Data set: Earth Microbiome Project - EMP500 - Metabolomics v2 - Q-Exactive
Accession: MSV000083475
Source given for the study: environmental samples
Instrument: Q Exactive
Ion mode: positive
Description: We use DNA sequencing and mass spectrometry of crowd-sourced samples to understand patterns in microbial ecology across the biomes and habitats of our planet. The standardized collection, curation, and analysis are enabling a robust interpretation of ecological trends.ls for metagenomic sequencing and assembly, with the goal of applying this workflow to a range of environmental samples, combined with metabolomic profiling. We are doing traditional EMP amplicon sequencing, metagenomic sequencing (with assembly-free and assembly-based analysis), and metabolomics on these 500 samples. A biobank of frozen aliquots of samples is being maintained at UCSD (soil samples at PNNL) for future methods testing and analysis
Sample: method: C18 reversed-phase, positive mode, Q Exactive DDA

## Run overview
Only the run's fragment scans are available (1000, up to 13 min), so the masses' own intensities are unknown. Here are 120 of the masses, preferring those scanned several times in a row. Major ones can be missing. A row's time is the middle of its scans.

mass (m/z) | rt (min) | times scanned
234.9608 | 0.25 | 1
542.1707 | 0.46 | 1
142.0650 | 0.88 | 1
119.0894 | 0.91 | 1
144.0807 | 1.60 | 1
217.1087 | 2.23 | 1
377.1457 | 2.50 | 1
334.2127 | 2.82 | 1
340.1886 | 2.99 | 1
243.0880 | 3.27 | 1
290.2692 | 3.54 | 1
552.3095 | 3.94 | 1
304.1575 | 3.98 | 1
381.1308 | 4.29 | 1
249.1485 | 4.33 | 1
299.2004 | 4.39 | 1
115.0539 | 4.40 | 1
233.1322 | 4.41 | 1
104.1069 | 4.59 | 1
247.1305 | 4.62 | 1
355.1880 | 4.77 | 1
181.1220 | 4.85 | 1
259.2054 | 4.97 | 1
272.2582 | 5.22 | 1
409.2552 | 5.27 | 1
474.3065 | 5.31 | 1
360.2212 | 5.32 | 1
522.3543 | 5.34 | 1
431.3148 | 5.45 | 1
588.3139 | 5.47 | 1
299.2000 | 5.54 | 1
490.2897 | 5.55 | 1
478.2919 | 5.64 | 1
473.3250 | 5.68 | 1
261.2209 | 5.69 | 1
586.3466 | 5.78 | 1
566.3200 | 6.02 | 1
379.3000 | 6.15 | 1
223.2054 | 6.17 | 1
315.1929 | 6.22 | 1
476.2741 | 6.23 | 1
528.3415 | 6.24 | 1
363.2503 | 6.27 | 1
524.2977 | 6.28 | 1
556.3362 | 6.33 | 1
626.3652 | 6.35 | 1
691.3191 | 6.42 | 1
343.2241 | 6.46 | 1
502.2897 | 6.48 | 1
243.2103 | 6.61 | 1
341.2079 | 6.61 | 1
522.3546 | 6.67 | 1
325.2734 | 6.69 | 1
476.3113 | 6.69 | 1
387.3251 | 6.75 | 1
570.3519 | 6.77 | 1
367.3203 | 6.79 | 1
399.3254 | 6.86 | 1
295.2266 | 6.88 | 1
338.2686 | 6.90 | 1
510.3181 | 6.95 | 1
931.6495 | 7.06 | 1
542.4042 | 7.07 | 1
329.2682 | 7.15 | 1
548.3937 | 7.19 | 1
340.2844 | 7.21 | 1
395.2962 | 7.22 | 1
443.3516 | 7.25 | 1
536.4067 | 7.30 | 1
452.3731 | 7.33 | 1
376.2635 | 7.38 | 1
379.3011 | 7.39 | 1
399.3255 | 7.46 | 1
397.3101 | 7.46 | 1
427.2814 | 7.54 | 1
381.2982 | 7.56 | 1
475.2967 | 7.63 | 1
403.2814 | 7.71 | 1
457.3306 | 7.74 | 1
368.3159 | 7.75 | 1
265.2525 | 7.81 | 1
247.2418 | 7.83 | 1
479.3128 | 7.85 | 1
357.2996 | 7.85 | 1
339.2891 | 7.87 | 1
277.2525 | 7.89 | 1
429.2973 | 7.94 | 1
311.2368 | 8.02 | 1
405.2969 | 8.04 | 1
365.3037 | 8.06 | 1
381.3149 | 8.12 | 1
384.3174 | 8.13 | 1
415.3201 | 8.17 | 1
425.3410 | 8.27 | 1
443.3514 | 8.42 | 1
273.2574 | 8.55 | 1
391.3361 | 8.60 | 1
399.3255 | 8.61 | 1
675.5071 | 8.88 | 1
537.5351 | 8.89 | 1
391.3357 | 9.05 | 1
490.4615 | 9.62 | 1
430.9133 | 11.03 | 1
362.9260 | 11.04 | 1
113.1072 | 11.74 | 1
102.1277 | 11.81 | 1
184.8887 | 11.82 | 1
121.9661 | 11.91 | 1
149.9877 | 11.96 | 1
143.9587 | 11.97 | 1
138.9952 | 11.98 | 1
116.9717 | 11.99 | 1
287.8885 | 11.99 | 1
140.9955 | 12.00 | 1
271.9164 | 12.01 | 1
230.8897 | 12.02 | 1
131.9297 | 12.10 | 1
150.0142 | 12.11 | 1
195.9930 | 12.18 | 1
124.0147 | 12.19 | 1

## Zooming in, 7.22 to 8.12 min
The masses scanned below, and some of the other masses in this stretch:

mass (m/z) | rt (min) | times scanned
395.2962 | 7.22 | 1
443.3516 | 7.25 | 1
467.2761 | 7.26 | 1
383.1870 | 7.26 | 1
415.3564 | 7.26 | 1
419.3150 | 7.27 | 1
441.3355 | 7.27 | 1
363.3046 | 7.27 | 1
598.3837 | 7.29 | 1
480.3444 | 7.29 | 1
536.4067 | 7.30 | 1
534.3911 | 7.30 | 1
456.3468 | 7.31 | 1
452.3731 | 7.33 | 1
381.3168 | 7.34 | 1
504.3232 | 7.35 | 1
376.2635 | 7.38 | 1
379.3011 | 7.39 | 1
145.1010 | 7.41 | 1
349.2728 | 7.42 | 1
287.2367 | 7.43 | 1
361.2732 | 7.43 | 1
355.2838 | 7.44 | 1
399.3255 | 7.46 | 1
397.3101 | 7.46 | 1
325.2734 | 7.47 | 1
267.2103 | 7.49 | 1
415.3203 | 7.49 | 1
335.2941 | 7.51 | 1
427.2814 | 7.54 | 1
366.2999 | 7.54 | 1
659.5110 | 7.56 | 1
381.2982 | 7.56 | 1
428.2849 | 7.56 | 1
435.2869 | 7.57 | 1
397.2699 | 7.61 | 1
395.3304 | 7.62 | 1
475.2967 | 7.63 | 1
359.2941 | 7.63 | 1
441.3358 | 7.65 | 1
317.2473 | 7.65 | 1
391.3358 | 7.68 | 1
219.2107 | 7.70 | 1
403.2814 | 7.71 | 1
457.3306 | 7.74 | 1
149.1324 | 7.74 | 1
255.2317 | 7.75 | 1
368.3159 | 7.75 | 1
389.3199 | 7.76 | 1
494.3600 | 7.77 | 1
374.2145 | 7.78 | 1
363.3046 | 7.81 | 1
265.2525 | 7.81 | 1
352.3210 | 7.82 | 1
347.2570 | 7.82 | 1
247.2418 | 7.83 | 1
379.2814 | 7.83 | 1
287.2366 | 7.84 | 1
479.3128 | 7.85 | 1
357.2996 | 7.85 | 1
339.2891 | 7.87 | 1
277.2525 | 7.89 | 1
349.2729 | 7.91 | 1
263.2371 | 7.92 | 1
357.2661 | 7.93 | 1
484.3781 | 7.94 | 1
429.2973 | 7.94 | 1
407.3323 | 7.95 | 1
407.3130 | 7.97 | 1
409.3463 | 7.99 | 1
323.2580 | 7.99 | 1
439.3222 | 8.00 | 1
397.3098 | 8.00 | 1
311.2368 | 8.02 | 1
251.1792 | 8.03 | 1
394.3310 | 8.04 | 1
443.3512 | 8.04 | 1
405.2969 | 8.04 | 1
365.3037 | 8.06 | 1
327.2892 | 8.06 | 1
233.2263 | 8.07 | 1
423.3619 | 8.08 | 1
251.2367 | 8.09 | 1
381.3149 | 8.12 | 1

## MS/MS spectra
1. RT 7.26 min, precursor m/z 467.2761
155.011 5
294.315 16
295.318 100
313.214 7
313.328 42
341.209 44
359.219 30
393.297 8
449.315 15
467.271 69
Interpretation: Ion formula C27H40NaO5+; adduct and structure open. This ion alone may not settle the call.

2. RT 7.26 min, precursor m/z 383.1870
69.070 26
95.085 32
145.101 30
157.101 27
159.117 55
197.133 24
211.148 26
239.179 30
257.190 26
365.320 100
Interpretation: Low-mass fragments fit 159.117 C12H15+, 157.101 C12H13+, 145.101 C11H13+, 95.085 C7H11+, 69.070 C5H9+.

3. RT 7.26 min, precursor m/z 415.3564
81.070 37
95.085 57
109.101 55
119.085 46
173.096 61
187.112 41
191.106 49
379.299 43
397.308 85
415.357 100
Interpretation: Best ion formula, uncertain: C28H47O2+. (p = 0.80).
Candidates for C28H46O2 [M+H]+, with the chance of each:
  24-methylenecholest-4-ene-3beta,6beta-diol, C=C(CCC(C)C1CCC2C3CC(O)C4=CC(O)CCC4(C)C3CCC12C)C(C)C (0.08)
  C=C1C(=CC=C2CCCC3(C)C2CCC3C(C)CCC(C)C(C)C)CC(O)CC1O (0.05)
  24-methylene-cholest-5-en-3beta,19-diol, C=C(CCC(C)C1CCC2C3CC=C4CC(O)CCC4(CO)C3CCC12C)C(C)C (0.05)
  none of these (0.82)
Fragment ions:
  415.357: C28H47O2+ precursor
  191.106: C12H15O2+
  187.112: C13H15O+
  173.096: C12H13O+
  119.085: C9H11+
  109.101: C8H13+
  95.085: C7H11+
  81.070: C6H9+

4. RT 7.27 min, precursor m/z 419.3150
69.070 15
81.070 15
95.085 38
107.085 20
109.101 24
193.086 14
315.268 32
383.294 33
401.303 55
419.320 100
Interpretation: Losses from the precursor: 2 H2O to 383.294. Low-mass fragments fit 109.101 C8H13+, 107.085 C8H11+, 95.085 C7H11+, 81.070 C6H9+, 69.070 C5H9+.

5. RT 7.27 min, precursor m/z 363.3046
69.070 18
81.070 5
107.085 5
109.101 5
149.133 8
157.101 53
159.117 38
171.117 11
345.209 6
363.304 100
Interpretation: Best ion formula, uncertain: C27H39+. (p = 0.87).
Fragment ions:
  363.304: C27H39+ precursor
  171.117: C13H15+
  159.117: C12H15+
  157.101: C12H13+
  149.133: C11H17+
  109.101: C8H13+
  107.085: C8H11+
  81.070: C6H9+
  69.070: C5H9+

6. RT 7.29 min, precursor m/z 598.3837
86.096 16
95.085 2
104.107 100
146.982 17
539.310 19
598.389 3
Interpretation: Probably PC O-22:2, C30H58NO7P, as [M+Na]+. (p = 0.87).
Fragment ions:
  598.389: C30H58NNaO7P+ precursor
  539.310: C27H49NaO7P+
  146.982: C2H5NaO4P+
  104.107: C5H14NO+
  86.096: C5H12N+

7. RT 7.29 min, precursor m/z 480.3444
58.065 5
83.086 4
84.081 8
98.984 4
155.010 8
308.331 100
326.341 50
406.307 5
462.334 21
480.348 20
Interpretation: Probably LPE O-19:1, C24H50NO6P, as [M+H]+. (p = 0.86).
Fragment ions:
  480.348: C24H51NO6P+ precursor
  462.334: C24H49NO5P+
  406.307: C21H45NO4P+
  326.341: C21H44NO+
  308.331: C21H42N+
  155.010: C3H8O5P+
  84.081: C5H10N+
  58.065: C3H8N+

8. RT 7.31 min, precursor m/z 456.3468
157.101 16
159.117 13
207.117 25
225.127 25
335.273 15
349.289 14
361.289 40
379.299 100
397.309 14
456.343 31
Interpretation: Best ion formula, uncertain: C29H46NO3+. This ion alone may not settle the call. (p = 0.80).
Fragment ions:
  456.343: C29H46NO3+ precursor
  397.309: C27H41O2+
  379.299: C27H39O+
  361.289: C27H37+
  349.289: C26H37+
  335.273: C25H35+
  225.127: C16H17O+
  207.117: C16H15+
  159.117: C12H15+
  157.101: C12H13+

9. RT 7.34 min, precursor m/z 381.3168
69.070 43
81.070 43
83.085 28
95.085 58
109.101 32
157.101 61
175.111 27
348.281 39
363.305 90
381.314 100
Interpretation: Low-mass fragments fit 157.101 C12H13+, 109.101 C8H13+, 95.085 C7H11+, 83.085 C6H11+, 81.070 C6H9+, 69.070 C5H9+.

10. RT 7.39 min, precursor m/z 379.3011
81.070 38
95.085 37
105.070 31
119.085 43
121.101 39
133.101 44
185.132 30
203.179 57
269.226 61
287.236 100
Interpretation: Low-mass fragments fit 133.101 C10H13+, 121.101 C9H13+, 119.085 C9H11+, 105.070 C8H9+, 95.085 C7H11+, 81.070 C6H9+.

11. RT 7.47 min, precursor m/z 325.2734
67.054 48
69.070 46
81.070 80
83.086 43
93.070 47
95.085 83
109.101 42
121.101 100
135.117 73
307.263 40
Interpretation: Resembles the [M+H]+ spectrum of FA 20:3 (m/z 307.2632); the precursor differs by +H2O. Ion formula C20H37O3+. Reads as water added: a hydrated form, or a less dehydrated ion of the same compound. The formula is firmer than the structure.
Fragment ions:
  307.263: C20H35O2+
  135.117: C10H15+
  121.101: C9H13+
  109.101: C8H13+
  95.085: C7H11+
  93.070: C7H9+
  83.086: C6H11+
  81.070: C6H9+
  69.070: C5H9+
  67.054: C5H7+

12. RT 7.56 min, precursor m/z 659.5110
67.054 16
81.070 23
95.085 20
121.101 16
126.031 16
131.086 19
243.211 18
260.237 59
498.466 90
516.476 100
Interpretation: Formula candidates: C36H72N2O6P+ 0.73. Top candidate: [M+H]+ of C36H71N2O6P. Assuming C36H72N2O6P+: fragment formulas: 516.476 C34H62NO2+, 498.466 C34H60NO+, 260.237 C18H30N+, 243.211 C18H27+, 131.086 C10H11+, 126.031 C2H9NO3P+, 121.101 C9H13+, 95.085 C7H11+, 81.070 C6H9+, 67.054 C5H7+.

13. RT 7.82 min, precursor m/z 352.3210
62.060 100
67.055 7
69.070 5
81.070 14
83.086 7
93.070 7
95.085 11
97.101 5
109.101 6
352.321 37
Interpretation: NAE 20:2, C22H41NO2, [M+H]+; N-acylethanolamine by its class-specific fragments. Double-bond position and branching are not determined.
Fragment ions:
  352.321: C22H42NO2+ precursor
  109.101: C8H13+
  97.101: C7H13+
  95.085: C7H11+
  93.070: C7H9+
  83.086: C6H11+
  81.070: C6H9+
  69.070: C5H9+
  67.055: C5H7+
  62.060: C2H8NO+

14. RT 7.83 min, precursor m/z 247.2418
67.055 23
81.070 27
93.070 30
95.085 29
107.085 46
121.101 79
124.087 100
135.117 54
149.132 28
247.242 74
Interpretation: Ion formula C18H31+; adduct and structure open. (p = 1.00).
Fragment ions:
  247.242: C18H31+ precursor
  149.132: C11H17+
  135.117: C10H15+
  121.101: C9H13+
  107.085: C8H11+
  95.085: C7H11+
  93.070: C7H9+
  81.070: C6H9+
  67.055: C5H7+

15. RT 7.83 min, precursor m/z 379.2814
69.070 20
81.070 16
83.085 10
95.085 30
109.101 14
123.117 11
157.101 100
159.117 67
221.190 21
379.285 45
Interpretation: Probably MG 18:1, C21H40O4, as [M+Na]+. This ion alone may not settle the call. (p = 0.82).
Fragment ions:
  379.285: C21H40NaO4+ precursor
  221.190: C15H25O+
  159.117: C12H15+
  157.101: C12H13+
  123.117: C9H15+
  109.101: C8H13+
  95.085: C7H11+
  83.085: C6H11+
  81.070: C6H9+
  69.070: C5H9+

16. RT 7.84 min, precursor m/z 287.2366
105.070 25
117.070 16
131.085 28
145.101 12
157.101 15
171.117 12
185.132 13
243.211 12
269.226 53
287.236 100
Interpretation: C20H31O+; most likely C20H32O2 as [M+H-H2O]+. No structure assigned. (p = 0.86).
Fragment ions:
  287.236: C20H31O+ precursor
  269.226: C20H29+
  243.211: C18H27+
  185.132: C14H17+
  171.117: C13H15+
  157.101: C12H13+
  145.101: C11H13+
  131.085: C10H11+
  117.070: C9H9+
  105.070: C8H9+

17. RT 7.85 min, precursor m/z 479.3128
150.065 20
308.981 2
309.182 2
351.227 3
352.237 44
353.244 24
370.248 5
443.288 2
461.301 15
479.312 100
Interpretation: Best ion formula, uncertain: C29H44NaO4+. This ion alone may not settle the call. (p = 0.52).
Fragment ions:
  479.312: C29H44NaO4+ precursor
  461.301: C29H42NaO3+
  370.248: C22H35NaO3+•
  353.244: C22H34NaO2+
  352.237: C22H33NaO2+•
  309.182: C19H26NaO2+

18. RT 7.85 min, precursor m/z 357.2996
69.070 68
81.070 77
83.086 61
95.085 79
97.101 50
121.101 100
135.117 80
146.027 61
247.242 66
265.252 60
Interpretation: Appears at about the same time as scan 15, and the two masses fit one molecule, C21H40O4, as [M+Na]+ there and [M+H]+ here. Lipid MG 18:1 (C21H40O4, [M+H]+); chains and positions are not fixed. (p = 0.96).
Fragment ions:
  265.252: C18H33O+
  247.242: C18H31+
  135.117: C10H15+
  121.101: C9H13+
  97.101: C7H13+
  95.085: C7H11+
  83.086: C6H11+
  81.070: C6H9+
  69.070: C5H9+

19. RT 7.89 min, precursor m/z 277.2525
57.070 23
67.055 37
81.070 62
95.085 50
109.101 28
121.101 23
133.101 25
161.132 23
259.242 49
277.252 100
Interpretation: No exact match. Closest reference: FA 18:1 ([M+H-H2O]+ 265.2526), shifted by +12.0000 (+C). That gives C19H33O+. The scaffold is a hypothesis.
Fragment ions:
  277.252: C19H33O+ precursor
  259.242: C19H31+
  161.132: C12H17+
  133.101: C10H13+
  121.101: C9H13+
  109.101: C8H13+
  95.085: C7H11+
  81.070: C6H9+
  67.055: C5H7+
  57.070: C4H9+

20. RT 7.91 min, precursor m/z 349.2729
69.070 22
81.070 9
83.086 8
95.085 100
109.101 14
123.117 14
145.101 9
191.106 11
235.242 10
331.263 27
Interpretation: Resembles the [M+H-H2O]+ spectrum of Radiclonic acid (CCC(C)CC(C)CC(CO)CC(C)C=C(C)C=C(CC(C)C(=O)O)C(=O)O, m/z 379.2843); the precursor differs by -CH2O. Ion formula C22H37O3+. The scaffold is a hypothesis.
Fragment ions:
  331.263: C22H35O2+
  191.106: C12H15O2+
  145.101: C11H13+
  123.117: C9H15+
  109.101: C8H13+
  95.085: C7H11+
  83.086: C6H11+
  81.070: C6H9+
  69.070: C5H9+

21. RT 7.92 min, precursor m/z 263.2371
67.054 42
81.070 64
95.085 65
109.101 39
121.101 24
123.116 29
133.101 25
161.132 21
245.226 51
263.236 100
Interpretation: Ion formula C18H31O+; adduct and structure open. (p = 1.00).
Fragment ions:
  263.236: C18H31O+ precursor
  245.226: C18H29+
  161.132: C12H17+
  133.101: C10H13+
  123.116: C9H15+
  121.101: C9H13+
  109.101: C8H13+
  95.085: C7H11+
  81.070: C6H9+
  67.054: C5H7+

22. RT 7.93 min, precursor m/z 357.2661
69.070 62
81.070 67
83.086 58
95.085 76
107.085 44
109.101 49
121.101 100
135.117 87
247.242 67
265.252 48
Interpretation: Low-mass fragments fit 135.117 C10H15+, 121.101 C9H13+, 109.101 C8H13+, 107.085 C8H11+, 95.085 C7H11+, 83.086 C6H11+, 81.070 C6H9+, 69.070 C5H9+.

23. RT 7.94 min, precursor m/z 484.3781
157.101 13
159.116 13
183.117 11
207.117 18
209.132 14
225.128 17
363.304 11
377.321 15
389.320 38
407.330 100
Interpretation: Best ion formula, uncertain: C31H50NO3+. (p = 0.76).
Fragment ions:
  407.330: C29H43O+
  389.320: C29H41+
  377.321: C28H41+
  363.304: C27H39+
  225.128: C16H17O+
  209.132: C16H17+
  207.117: C16H15+
  183.117: C14H15+
  159.116: C12H15+
  157.101: C12H13+

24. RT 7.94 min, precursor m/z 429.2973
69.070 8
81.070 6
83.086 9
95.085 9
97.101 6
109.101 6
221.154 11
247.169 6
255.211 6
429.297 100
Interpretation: Best ion formula, uncertain: C25H42NaO4+. This ion alone may not settle the call. (p = 0.65).
Fragment ions:
  429.297: C25H42NaO4+ precursor
  255.211: C19H27+
  247.169: C16H23O2+
  221.154: C14H21O2+
  109.101: C8H13+
  97.101: C7H13+
  95.085: C7H11+
  83.086: C6H11+
  81.070: C6H9+
  69.070: C5H9+

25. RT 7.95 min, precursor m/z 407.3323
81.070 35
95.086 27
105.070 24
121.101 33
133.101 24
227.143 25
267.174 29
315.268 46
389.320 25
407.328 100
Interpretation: Low-mass fragments fit 133.101 C10H13+, 121.101 C9H13+, 105.070 C8H9+, 95.086 C7H11+, 81.070 C6H9+.

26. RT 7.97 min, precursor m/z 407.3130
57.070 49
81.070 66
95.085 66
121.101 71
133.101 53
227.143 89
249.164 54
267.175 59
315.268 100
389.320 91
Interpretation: Low-mass fragments fit 133.101 C10H13+, 121.101 C9H13+, 95.085 C7H11+, 81.070 C6H9+, 57.070 C4H9+.

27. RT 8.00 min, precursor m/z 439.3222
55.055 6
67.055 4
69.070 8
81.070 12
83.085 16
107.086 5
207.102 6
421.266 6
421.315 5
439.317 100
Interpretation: Low-mass fragments fit 107.086 C8H11+, 83.085 C6H11+, 81.070 C6H9+, 69.070 C5H9+, 67.055 C5H7+.

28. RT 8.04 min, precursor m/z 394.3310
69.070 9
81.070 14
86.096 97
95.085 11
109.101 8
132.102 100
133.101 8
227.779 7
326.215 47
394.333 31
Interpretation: Probably FA 18:2 amide of leucine, C24H43NO3, as [M+H]+. (p = 0.75).
Fragment ions:
  394.333: C24H44NO3+ precursor
  133.101: C10H13+
  132.102: C6H14NO2+
  109.101: C8H13+
  95.085: C7H11+
  86.096: C5H12N+
  81.070: C6H9+
  69.070: C5H9+

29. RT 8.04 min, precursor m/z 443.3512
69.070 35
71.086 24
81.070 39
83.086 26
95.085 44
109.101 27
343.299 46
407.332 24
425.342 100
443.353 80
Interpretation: Ion formula C29H47O3+; adduct and structure open. (p = 0.99). Class: Steroids and steroid derivatives.
Candidates for C29H48O4 [M+H-H2O]+, with the chance of each:
  CCC(CCC(C)C1CCC2(O)C3=CC(=O)C4(O)CC(O)CCC4(C)C3CCC12C)C(C)C (0.20)
  none of these (0.80)
Fragment ions:
  443.353: C29H47O3+ precursor
  425.342: C29H45O2+
  407.332: C29H43O+
  343.299: C24H39O+
  109.101: C8H13+
  95.085: C7H11+
  83.086: C6H11+
  81.070: C6H9+
  71.086: C5H11+
  69.070: C5H9+

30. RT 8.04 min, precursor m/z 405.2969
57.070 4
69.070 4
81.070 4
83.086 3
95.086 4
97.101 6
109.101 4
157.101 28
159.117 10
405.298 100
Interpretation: Best ion formula, uncertain: C23H42NaO4+. This ion alone may not settle the call. (p = 0.89).
Fragment ions:
  405.298: C23H42NaO4+ precursor
  159.117: C12H15+
  157.101: C12H13+
  109.101: C8H13+
  97.101: C7H13+
  95.086: C7H11+
  83.086: C6H11+
  81.070: C6H9+
  69.070: C5H9+
  57.070: C4H9+

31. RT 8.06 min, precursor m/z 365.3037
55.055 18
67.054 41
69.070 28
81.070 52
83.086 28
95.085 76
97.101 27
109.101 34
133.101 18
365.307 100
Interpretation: Best ion formula, uncertain: C23H41O3+. (p = 0.74).
Fragment ions:
  365.307: C23H41O3+ precursor
  133.101: C10H13+
  109.101: C8H13+
  97.101: C7H13+
  95.085: C7H11+
  83.086: C6H11+
  81.070: C6H9+
  69.070: C5H9+
  67.054: C5H7+
  55.055: C4H7+

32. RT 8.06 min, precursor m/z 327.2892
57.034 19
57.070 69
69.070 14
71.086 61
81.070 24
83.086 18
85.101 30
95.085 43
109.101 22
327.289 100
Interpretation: Ion formula C20H39O3+; adduct and structure open. (p = 1.00).
Fragment ions:
  327.289: C20H39O3+ precursor
  109.101: C8H13+
  95.085: C7H11+
  85.101: C6H13+
  83.086: C6H11+
  81.070: C6H9+
  71.086: C5H11+
  69.070: C5H9+
  57.070: C4H9+
  57.034: C3H5O+

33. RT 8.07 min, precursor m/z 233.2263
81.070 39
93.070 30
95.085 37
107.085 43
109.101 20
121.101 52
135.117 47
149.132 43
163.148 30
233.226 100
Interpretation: Ion formula C17H29+; adduct and structure open. (p = 1.00).
Fragment ions:
  233.226: C17H29+ precursor
  163.148: C12H19+
  149.132: C11H17+
  135.117: C10H15+
  121.101: C9H13+
  109.101: C8H13+
  107.085: C8H11+
  95.085: C7H11+
  93.070: C7H9+
  81.070: C6H9+

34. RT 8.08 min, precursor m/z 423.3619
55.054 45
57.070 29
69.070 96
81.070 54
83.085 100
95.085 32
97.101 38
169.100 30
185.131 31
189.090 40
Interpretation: Best ion formula, uncertain: C30H47O+. (p = 0.77).
Fragment ions:
  185.131: C14H17+
  169.100: C13H13+
  97.101: C7H13+
  95.085: C7H11+
  83.085: C6H11+
  81.070: C6H9+
  69.070: C5H9+
  57.070: C4H9+
  55.054: C4H7+

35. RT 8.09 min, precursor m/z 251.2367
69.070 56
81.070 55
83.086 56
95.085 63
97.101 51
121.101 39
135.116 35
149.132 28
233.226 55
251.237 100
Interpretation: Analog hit: FA 18:1 | [M+H-H2O]+ | delta -14.0157 | -CH2. Ion formula C17H31O+.
Fragment ions:
  251.237: C17H31O+ precursor
  233.226: C17H29+
  149.132: C11H17+
  135.116: C10H15+
  121.101: C9H13+
  97.101: C7H13+
  95.085: C7H11+
  83.086: C6H11+
  81.070: C6H9+
  69.070: C5H9+

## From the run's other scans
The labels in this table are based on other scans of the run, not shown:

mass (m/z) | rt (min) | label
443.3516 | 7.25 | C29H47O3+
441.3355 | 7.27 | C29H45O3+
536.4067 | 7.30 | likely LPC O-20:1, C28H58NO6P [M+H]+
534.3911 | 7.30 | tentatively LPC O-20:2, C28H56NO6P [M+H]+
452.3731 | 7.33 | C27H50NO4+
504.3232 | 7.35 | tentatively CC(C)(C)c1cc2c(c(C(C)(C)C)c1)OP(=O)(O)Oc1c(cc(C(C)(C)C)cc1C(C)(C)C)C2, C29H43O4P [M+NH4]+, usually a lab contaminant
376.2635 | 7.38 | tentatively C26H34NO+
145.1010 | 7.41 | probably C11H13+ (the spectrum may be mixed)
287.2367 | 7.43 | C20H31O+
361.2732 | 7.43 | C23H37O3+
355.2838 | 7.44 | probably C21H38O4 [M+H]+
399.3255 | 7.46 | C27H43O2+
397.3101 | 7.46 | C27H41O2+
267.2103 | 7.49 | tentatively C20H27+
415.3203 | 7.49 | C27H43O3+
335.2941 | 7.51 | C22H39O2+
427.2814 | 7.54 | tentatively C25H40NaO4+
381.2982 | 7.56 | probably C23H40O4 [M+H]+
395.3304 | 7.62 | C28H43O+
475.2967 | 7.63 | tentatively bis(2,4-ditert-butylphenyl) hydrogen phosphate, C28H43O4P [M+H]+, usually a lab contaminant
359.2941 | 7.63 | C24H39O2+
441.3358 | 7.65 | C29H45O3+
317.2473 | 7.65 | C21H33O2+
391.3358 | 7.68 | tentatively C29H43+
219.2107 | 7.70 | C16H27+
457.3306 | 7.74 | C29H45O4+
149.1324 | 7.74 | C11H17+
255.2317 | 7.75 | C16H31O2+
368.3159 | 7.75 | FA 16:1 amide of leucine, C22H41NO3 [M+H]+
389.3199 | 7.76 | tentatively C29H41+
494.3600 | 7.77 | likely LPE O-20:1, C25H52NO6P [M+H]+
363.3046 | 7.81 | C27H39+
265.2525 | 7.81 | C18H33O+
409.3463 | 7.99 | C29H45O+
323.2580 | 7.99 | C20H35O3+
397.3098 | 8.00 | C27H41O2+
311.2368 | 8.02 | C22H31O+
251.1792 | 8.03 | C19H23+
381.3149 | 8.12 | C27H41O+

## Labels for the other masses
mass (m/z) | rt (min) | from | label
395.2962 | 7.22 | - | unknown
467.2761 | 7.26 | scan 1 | probably C27H40NaO5+
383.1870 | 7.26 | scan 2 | unknown
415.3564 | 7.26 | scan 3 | tentatively C28H47O2+
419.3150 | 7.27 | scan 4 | unknown
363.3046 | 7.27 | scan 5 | tentatively C27H39+
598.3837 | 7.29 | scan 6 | likely PC O-22:2, C30H58NO7P [M+Na]+
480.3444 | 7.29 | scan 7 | likely LPE O-19:1, C24H50NO6P [M+H]+
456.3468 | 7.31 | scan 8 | tentatively C29H46NO3+
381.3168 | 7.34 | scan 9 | unknown
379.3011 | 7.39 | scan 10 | unknown
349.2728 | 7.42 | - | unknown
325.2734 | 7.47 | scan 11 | C20H37O3+
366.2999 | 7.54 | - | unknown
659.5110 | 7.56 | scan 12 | unknown
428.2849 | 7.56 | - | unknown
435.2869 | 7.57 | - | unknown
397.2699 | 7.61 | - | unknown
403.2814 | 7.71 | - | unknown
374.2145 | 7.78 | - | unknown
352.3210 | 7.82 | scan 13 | NAE 20:2, C22H41NO2 [M+H]+
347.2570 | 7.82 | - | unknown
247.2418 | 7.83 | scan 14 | C18H31+
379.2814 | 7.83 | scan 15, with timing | probably [M+Na]+ of the molecule that gives 357.2996 (MG 18:1)
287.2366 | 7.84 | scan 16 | probably C20H32O2 [M+H-H2O]+
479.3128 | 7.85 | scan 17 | tentatively C29H44NaO4+
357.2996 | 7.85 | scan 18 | MG 18:1, C21H40O4 [M+H]+
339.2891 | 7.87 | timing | probably [M+H-H2O]+ of the molecule that gives 357.2996 (MG 18:1)
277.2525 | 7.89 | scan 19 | C19H33O+
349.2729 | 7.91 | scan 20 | C22H37O3+
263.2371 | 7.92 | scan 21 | C18H31O+
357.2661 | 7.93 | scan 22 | unknown
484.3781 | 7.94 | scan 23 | tentatively C31H50NO3+
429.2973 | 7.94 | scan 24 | tentatively C25H42NaO4+
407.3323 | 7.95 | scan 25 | unknown
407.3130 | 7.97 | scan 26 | unknown
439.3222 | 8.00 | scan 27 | unknown
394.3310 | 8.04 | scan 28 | likely FA 18:2 amide of leucine, C24H43NO3 [M+H]+
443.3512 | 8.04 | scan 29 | C29H47O3+
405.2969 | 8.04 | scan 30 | tentatively C23H42NaO4+
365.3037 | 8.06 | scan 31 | tentatively C23H41O3+
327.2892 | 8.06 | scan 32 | C20H39O3+
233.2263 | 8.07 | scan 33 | C17H29+
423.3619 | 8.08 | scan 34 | tentatively C30H47O+
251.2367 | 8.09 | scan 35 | C17H31O+

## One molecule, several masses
- At 7.85 min, 3 masses probably come from one molecule, MG 18:1 (C21H40O4): 357.2996 [M+H]+, 379.2814 [M+Na]+ and 339.2891 [M+H-H2O]+.